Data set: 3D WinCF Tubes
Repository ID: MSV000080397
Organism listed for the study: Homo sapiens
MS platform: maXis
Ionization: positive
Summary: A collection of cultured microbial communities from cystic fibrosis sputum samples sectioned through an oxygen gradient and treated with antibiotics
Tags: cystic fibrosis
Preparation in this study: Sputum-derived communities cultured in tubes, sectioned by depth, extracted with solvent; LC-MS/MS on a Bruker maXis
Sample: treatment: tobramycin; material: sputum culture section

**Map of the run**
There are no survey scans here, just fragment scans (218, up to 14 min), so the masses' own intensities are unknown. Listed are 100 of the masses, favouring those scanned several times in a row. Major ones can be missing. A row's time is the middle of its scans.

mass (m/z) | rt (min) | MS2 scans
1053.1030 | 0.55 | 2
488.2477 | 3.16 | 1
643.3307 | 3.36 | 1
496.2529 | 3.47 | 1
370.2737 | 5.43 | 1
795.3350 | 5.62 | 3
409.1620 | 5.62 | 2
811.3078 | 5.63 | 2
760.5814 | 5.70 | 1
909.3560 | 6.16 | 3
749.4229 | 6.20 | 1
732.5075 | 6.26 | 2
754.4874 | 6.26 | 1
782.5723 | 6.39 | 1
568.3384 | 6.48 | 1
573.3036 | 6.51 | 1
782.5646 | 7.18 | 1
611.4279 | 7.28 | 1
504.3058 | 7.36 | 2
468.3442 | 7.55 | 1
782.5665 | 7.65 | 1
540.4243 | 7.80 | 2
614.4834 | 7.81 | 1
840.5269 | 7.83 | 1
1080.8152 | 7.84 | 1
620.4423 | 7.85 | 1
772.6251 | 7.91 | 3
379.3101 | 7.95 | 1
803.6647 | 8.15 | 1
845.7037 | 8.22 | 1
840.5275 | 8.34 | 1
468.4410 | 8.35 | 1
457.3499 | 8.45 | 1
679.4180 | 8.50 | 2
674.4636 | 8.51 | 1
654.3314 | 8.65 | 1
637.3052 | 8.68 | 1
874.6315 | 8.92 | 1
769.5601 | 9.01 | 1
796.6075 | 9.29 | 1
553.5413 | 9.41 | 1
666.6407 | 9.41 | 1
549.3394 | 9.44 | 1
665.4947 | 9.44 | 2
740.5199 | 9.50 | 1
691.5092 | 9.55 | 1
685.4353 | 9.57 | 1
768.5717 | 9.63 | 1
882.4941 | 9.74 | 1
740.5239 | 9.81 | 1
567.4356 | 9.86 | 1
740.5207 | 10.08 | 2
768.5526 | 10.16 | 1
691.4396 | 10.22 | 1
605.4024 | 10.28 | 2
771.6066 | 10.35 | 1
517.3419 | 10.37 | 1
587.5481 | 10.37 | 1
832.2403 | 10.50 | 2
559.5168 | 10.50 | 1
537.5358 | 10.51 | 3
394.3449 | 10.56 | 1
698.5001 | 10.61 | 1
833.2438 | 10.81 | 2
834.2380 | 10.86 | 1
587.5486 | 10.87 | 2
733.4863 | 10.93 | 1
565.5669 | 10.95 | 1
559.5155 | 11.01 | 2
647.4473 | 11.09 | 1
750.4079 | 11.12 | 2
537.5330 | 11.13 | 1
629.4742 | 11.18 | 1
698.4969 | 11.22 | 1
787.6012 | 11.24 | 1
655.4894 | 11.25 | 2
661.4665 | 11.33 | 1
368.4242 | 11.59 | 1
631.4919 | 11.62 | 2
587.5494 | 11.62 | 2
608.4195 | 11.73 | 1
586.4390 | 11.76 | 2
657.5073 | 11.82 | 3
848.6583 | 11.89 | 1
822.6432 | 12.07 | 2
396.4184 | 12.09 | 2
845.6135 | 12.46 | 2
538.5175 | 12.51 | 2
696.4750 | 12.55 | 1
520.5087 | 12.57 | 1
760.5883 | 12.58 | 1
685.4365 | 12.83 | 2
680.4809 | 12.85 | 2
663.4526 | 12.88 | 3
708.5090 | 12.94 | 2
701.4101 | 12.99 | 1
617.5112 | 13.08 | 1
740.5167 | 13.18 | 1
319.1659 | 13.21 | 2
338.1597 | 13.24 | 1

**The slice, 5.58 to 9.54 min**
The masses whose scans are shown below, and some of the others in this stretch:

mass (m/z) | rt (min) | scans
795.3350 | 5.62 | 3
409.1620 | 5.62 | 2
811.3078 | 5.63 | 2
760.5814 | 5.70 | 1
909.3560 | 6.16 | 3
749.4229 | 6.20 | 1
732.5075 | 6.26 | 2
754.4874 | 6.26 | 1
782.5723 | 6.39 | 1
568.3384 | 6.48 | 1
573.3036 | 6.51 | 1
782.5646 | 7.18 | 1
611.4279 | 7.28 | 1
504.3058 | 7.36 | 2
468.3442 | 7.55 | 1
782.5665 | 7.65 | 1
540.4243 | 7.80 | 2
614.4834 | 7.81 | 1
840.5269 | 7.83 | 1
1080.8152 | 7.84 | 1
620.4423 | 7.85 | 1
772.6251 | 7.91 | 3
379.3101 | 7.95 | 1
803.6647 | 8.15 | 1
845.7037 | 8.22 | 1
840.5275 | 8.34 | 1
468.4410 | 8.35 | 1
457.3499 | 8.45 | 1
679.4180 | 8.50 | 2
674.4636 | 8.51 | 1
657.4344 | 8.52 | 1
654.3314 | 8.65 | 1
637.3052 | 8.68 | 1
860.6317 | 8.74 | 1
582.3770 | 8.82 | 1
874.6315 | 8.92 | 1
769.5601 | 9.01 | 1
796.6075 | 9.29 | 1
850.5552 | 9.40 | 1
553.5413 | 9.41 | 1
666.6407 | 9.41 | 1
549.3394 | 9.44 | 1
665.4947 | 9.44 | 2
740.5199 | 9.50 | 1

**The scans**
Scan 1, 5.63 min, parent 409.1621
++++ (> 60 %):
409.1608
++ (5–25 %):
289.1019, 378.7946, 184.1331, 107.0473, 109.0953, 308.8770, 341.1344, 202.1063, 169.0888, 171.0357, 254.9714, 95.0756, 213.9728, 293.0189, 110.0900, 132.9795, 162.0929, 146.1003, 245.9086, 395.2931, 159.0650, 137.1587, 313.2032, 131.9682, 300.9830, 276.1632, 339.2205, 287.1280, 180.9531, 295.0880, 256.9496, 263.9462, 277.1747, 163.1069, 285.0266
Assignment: Tentative composition C22H26NaO6+. A better scan would help confirm this.

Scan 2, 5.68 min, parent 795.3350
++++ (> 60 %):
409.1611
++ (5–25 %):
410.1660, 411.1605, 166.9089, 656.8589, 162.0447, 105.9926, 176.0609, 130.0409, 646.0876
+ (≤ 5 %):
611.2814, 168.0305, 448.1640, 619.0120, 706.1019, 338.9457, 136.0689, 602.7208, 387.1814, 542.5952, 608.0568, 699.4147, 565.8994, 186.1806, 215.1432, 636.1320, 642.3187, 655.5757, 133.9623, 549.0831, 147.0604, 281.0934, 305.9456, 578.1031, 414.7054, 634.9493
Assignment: Tentative composition C44H52NaO12+. This ion alone may not settle the call.

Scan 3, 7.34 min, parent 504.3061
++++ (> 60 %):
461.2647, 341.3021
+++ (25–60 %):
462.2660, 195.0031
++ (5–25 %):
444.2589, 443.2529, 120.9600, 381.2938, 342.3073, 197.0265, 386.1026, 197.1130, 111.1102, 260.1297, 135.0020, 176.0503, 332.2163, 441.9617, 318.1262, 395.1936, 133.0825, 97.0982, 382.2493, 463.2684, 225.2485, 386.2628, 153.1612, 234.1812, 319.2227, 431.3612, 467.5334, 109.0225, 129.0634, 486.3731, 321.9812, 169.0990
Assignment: A weak lead: LPE 18:0, C23H48NO7P, [M+Na]+.
Peaks:
- 197.1130 C9H18NaO3+
- 234.1812 C13H25NNaO+
- 341.3021 C21H41O3+
- 381.2938 C21H42NaO4+
- 443.2529 C21H41NaO6P+
- 461.2647 C21H43NaO7P+

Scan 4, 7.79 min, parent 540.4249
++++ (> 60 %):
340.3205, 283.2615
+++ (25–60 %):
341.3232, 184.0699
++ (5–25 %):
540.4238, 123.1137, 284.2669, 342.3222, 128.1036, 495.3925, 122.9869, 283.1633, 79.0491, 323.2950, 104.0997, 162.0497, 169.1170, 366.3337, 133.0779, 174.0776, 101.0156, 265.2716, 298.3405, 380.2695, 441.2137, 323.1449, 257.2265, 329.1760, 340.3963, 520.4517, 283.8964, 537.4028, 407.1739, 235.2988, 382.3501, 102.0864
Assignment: Tentative composition C31H58NO6+. A better scan would help confirm this.
Peaks:
- 257.2265 C19H29+
- 283.2615 C18H35O2+
- 323.2950 C21H39O2+
- 340.3205 C21H42NO2+
- 366.3337 C23H44NO2+
- 540.4238 C31H58NO6+ (precursor)

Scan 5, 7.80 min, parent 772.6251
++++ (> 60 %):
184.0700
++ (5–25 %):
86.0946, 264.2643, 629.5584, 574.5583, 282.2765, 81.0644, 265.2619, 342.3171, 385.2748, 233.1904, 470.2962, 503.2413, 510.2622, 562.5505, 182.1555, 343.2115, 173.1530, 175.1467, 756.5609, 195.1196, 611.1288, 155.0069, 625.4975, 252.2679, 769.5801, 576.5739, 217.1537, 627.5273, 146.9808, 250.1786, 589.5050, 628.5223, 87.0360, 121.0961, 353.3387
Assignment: Ion formula C44H87NO7P+; adduct and structure open. A better scan would help confirm this.

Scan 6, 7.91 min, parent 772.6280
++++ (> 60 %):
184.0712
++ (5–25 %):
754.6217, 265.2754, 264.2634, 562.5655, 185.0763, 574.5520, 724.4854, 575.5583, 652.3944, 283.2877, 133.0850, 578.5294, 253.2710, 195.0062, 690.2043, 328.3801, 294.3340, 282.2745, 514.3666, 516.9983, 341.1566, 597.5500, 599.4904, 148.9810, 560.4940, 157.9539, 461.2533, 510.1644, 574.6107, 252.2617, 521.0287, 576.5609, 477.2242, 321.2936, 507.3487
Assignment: C44H87NO7P+; most likely C44H86NO7P as [M+H]+. No structure assigned. A better scan would help confirm this.
Peaks:
- 514.3666 C28H53NO5P+
- 574.5520 C38H72NO2+
- 578.5294 C33H73NO4P+

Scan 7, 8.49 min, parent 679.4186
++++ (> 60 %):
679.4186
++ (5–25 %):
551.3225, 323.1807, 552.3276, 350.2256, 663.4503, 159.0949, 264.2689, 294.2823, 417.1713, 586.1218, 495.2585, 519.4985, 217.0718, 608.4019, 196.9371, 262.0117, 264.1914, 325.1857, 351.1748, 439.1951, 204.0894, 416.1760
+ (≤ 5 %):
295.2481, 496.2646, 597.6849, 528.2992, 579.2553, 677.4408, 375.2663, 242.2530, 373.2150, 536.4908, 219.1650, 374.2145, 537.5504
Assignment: Tentative composition C39H60NaO8+. This ion alone may not settle the call.

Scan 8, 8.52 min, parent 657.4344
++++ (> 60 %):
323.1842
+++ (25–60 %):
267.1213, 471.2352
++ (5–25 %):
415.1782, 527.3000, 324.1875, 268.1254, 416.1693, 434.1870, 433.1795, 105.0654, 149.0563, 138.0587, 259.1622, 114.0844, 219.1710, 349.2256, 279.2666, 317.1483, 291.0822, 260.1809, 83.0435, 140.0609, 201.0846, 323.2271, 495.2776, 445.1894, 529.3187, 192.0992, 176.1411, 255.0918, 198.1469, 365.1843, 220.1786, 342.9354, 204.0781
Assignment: Tentatively CC(C)(C)c1cc(CCC(=O)OCC(CO)(CO)COC(=O)CCc2cc(C(C)(C)C)c(O)c(C(C)(C)C)c2)cc(C(C)(C)C)c1O (C39H60O8, [M+H]+). Likely class: Benzene and substituted derivatives. A better scan would help confirm this.
Peaks:
- 267.1213 C14H19O5+
- 279.2666 C19H35O+
- 323.1842 C18H27O5+
- 471.2352 C27H35O7+
- 527.3000 C31H43O7+
- 529.3187 C31H45O7+
Chance of each structure for C39H60O8 [M+H]+:
- 59% CC(C)(C)c1cc(CCC(=O)OCC(CO)(CO)COC(=O)CCc2cc(C(C)(C)C)c(O)c(C(C)(C)C)c2)cc(C(C)(C)C)c1O
- 5% CC(C)(C)c1cc(CCC(=O)OCC(C)(COC(=O)CCc2cc(C(C)(C)C)c(O)c(C(C)(C)C)c2)C(O)O)cc(C(C)(C)C)c1O
- 36% not listed

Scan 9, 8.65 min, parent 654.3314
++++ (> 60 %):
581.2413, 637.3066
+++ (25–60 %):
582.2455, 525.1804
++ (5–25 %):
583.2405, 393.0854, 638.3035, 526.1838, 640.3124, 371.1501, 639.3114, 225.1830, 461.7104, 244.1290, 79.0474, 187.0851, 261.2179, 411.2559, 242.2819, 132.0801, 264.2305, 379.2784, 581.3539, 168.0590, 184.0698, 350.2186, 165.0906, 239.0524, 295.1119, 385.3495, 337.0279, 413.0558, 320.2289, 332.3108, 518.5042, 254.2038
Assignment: Tentative composition C33H54NO8P2+. The call may need more than this one scan.
Peaks:
- 165.0906 C10H13O2+
- 225.1830 C14H25O2+
- 242.2819 C16H36N+
- 244.1290 C8H23NO5P+
- 264.2305 C17H30NO+
- 295.1119 C22H15O+
- 393.0854 C15H23O8P2+
- 413.0558 C17H19O8P2+
- 525.1804 C25H35O8P2+
- 581.2413 C29H43O8P2+
- 637.3066 C33H51O8P2+
- 638.3035 C32H50NO8P2+
- 640.3124 C32H52NO8P2+

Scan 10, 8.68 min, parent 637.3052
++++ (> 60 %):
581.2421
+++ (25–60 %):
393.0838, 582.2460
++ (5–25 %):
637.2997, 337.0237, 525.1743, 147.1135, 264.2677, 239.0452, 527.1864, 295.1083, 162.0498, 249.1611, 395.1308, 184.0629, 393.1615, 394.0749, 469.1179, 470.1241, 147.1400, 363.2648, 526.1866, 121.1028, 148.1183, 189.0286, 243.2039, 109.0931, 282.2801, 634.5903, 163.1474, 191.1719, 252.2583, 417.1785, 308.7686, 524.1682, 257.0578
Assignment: Losses from the precursor: C4H8 to 581.2421. By mass alone: 163.1474 C12H19+.

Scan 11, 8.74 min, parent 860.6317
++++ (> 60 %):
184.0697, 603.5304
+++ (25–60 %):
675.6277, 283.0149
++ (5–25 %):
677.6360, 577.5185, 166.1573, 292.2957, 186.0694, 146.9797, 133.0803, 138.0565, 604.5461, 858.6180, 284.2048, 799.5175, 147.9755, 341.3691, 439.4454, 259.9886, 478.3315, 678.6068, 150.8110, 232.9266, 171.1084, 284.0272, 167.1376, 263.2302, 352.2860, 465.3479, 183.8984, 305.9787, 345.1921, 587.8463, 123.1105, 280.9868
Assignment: Tentative composition C47H91NO10P+. A better scan would help confirm this.

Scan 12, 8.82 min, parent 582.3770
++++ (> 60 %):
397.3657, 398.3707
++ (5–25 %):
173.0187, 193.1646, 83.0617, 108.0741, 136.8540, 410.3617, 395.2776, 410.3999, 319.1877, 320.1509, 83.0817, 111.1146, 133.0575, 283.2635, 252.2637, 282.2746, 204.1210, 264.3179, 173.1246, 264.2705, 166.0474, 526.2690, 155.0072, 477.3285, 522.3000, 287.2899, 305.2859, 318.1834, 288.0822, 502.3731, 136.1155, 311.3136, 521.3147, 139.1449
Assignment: A weak lead: LPS 22:0, C28H56NO9P, [M+H]+.
Peaks:
- 204.1210 C9H18NO4+
- 283.2635 C18H35O2+
- 319.1877 C19H27O4+
- 320.1509 C17H22NO5+
- 397.3657 C25H49O3+
- 410.3617 C25H48NO3+
- 410.3999 C26H52NO2+

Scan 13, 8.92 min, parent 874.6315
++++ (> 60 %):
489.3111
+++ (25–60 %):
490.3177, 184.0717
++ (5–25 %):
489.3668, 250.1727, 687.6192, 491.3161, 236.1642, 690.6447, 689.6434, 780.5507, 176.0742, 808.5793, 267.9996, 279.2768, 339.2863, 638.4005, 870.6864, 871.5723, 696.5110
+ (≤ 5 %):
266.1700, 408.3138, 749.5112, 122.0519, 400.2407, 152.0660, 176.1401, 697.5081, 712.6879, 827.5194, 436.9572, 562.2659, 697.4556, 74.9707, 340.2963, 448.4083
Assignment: C51H89NO8P+; most likely C51H90NO9P as [M+H-H2O]+. No structure assigned. Likely class: Glycerophospholipids.
Peaks:
- 236.1642 C14H22NO2+
- 267.9996 C10H7NO6P+
- 339.2863 C21H39O3+
- 489.3111 C29H46O4P+
- 689.6434 C45H85O4+
- 696.5110 C43H71NO4P+
- 697.5081 C40H74O7P+
- 749.5112 C43H74O8P+
- 780.5507 C44H79NO8P+
- 808.5793 C46H83NO8P+

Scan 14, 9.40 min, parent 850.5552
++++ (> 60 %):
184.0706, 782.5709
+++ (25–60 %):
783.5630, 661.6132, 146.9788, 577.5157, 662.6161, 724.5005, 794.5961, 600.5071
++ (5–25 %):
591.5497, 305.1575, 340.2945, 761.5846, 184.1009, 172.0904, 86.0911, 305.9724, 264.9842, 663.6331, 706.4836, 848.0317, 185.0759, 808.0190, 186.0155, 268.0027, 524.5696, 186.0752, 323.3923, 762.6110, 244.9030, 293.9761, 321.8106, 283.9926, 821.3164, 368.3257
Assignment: Tentative composition C45H82NNaO10P+. This ion alone may not settle the call.
Peaks:
- 186.0752 C8H12NO4+
- 340.2945 C22H39NNa+
- 368.3257 C24H43NNa+

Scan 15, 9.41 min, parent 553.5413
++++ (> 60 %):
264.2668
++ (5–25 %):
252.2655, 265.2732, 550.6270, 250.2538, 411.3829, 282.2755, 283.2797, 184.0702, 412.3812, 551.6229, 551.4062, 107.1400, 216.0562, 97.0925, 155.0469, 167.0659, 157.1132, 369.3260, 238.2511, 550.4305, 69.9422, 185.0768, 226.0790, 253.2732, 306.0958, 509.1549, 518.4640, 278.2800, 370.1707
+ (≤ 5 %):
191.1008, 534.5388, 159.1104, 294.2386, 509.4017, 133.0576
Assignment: Tentative composition C35H70NO3+. The selected precursor is its M+1 isotope peak.

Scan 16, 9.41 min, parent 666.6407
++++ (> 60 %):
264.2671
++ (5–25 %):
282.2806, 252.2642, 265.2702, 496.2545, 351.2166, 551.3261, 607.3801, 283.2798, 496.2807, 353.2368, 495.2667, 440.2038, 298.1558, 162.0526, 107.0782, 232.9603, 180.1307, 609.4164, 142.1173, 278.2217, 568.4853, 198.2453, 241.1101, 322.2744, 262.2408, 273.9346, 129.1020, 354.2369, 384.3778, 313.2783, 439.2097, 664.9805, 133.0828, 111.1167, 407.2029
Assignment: Probably Cer 42:1;O3, C42H83NO4, as [M+H]+. Much of the strong signal is not assigned to this ion.

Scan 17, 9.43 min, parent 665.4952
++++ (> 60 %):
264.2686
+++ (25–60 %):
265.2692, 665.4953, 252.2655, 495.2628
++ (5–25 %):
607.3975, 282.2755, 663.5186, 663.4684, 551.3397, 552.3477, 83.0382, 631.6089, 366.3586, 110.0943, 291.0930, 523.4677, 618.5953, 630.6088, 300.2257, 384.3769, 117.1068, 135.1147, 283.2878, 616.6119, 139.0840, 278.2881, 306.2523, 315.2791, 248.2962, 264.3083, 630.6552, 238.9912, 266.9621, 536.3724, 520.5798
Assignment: Tentative composition C35H71NO8P+. The selected precursor is its M+1 isotope peak.

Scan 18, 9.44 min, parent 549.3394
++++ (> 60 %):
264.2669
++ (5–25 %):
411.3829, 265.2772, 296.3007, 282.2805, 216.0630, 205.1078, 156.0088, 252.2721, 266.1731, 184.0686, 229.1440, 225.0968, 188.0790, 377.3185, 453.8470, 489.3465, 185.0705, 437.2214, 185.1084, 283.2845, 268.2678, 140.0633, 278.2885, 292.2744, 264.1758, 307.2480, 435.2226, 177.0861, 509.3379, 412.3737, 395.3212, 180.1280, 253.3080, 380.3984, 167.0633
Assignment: Tentative composition C29H50NaO8+. This ion alone may not settle the call. Much of the strong signal is not assigned to this ion.

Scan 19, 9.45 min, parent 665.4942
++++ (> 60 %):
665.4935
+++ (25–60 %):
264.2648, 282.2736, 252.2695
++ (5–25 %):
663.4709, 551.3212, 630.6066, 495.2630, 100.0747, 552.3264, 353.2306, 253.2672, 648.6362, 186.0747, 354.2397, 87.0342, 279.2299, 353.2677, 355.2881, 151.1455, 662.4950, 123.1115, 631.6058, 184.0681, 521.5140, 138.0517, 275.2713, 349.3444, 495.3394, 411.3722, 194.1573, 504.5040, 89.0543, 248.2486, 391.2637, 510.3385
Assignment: Tentative composition C35H71NO8P+. The selected precursor is its M+1 isotope peak.

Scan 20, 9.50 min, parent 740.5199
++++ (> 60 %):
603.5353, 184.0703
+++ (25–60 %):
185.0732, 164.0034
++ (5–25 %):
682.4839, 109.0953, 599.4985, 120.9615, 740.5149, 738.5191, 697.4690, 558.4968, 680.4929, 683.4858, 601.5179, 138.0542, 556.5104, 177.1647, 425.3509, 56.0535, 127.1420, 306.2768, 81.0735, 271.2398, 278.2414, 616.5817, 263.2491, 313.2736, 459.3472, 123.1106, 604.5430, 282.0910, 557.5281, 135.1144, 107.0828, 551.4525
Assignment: Tentative composition C41H75NO8P+. Likely class: Glycerophospholipids.
Peaks:
- 138.0542 C7H8NO2+
- 177.1647 C13H21+
- 271.2398 C20H31+
- 306.2768 C20H36NO+
- 313.2736 C19H37O3+
- 459.3472 C29H47O4+
- 557.5281 C38H69O2+
- 599.4985 C39H67O4+
- 601.5179 C39H69O4+
- 603.5353 C39H71O4+
- 682.4839 C38H69NO7P+
- 740.5149 C41H75NO8P+ (precursor)

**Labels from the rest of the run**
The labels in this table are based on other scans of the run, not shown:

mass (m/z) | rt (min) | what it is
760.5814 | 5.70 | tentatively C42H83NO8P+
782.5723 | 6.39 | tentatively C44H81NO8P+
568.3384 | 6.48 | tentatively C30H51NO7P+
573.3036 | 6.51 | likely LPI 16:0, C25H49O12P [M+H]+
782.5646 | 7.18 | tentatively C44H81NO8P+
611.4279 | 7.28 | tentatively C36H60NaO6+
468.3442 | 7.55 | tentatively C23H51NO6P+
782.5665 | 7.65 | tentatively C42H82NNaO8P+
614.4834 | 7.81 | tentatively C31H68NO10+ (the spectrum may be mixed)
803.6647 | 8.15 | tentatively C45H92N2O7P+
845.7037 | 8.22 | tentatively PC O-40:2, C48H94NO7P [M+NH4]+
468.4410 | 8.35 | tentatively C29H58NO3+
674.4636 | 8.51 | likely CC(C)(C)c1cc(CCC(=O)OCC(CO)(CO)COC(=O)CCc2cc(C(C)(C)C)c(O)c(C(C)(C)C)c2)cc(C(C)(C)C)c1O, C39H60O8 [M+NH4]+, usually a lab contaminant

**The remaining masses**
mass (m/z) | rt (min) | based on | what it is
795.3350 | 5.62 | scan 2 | tentatively C44H52NaO12+
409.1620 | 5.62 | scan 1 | tentatively C22H26NaO6+
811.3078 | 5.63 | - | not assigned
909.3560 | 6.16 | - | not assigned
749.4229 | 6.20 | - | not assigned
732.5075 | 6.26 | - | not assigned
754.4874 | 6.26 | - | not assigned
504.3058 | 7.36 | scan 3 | tentatively LPE 18:0, C23H48NO7P [M+Na]+
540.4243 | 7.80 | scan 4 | tentatively C31H58NO6+
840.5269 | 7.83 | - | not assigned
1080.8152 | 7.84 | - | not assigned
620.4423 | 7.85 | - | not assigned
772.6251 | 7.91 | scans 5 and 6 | probably C44H86NO7P [M+H]+
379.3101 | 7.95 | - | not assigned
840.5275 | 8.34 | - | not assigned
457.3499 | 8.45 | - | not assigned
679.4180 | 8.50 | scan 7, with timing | probably [M+Na]+ of the molecule that gives 674.4636 (C39H60O8), usually a lab contaminant
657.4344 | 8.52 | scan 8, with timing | probably [M+H]+ of the molecule that gives 674.4636 (C39H60O8), usually a lab contaminant
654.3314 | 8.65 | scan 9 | tentatively C33H54NO8P2+
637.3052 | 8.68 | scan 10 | not assigned
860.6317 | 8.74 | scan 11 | tentatively C47H91NO10P+
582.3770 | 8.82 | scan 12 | tentatively LPS 22:0, C28H56NO9P [M+H]+
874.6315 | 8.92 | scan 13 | probably C51H90NO9P [M+H-H2O]+
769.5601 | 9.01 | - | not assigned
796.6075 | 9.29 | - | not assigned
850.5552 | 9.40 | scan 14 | tentatively C45H82NNaO10P+
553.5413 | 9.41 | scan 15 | perhaps an isotope peak of C35H70NO3+
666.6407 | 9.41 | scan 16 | likely Cer 42:1;O3, C42H83NO4 [M+H]+ (the spectrum may be mixed)
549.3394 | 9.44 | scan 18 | tentatively C29H50NaO8+ (the spectrum may be mixed)
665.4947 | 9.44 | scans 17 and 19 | perhaps an isotope peak of C35H71NO8P+
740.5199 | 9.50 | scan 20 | tentatively C41H75NO8P+

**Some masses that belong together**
- At 8.51 min, 3 masses probably come from one molecule, likely CC(C)(C)c1cc(CCC(=O)OCC(CO)(CO)COC(=O)CCc2cc(C(C)(C)C)c(O)c(C(C)(C)C)c2)cc(C(C)(C)C)c1O (C39H60O8), usually a lab contaminant: 674.4636 [M+NH4]+, 657.4344 [M+H]+ and 679.4180 [M+Na]+.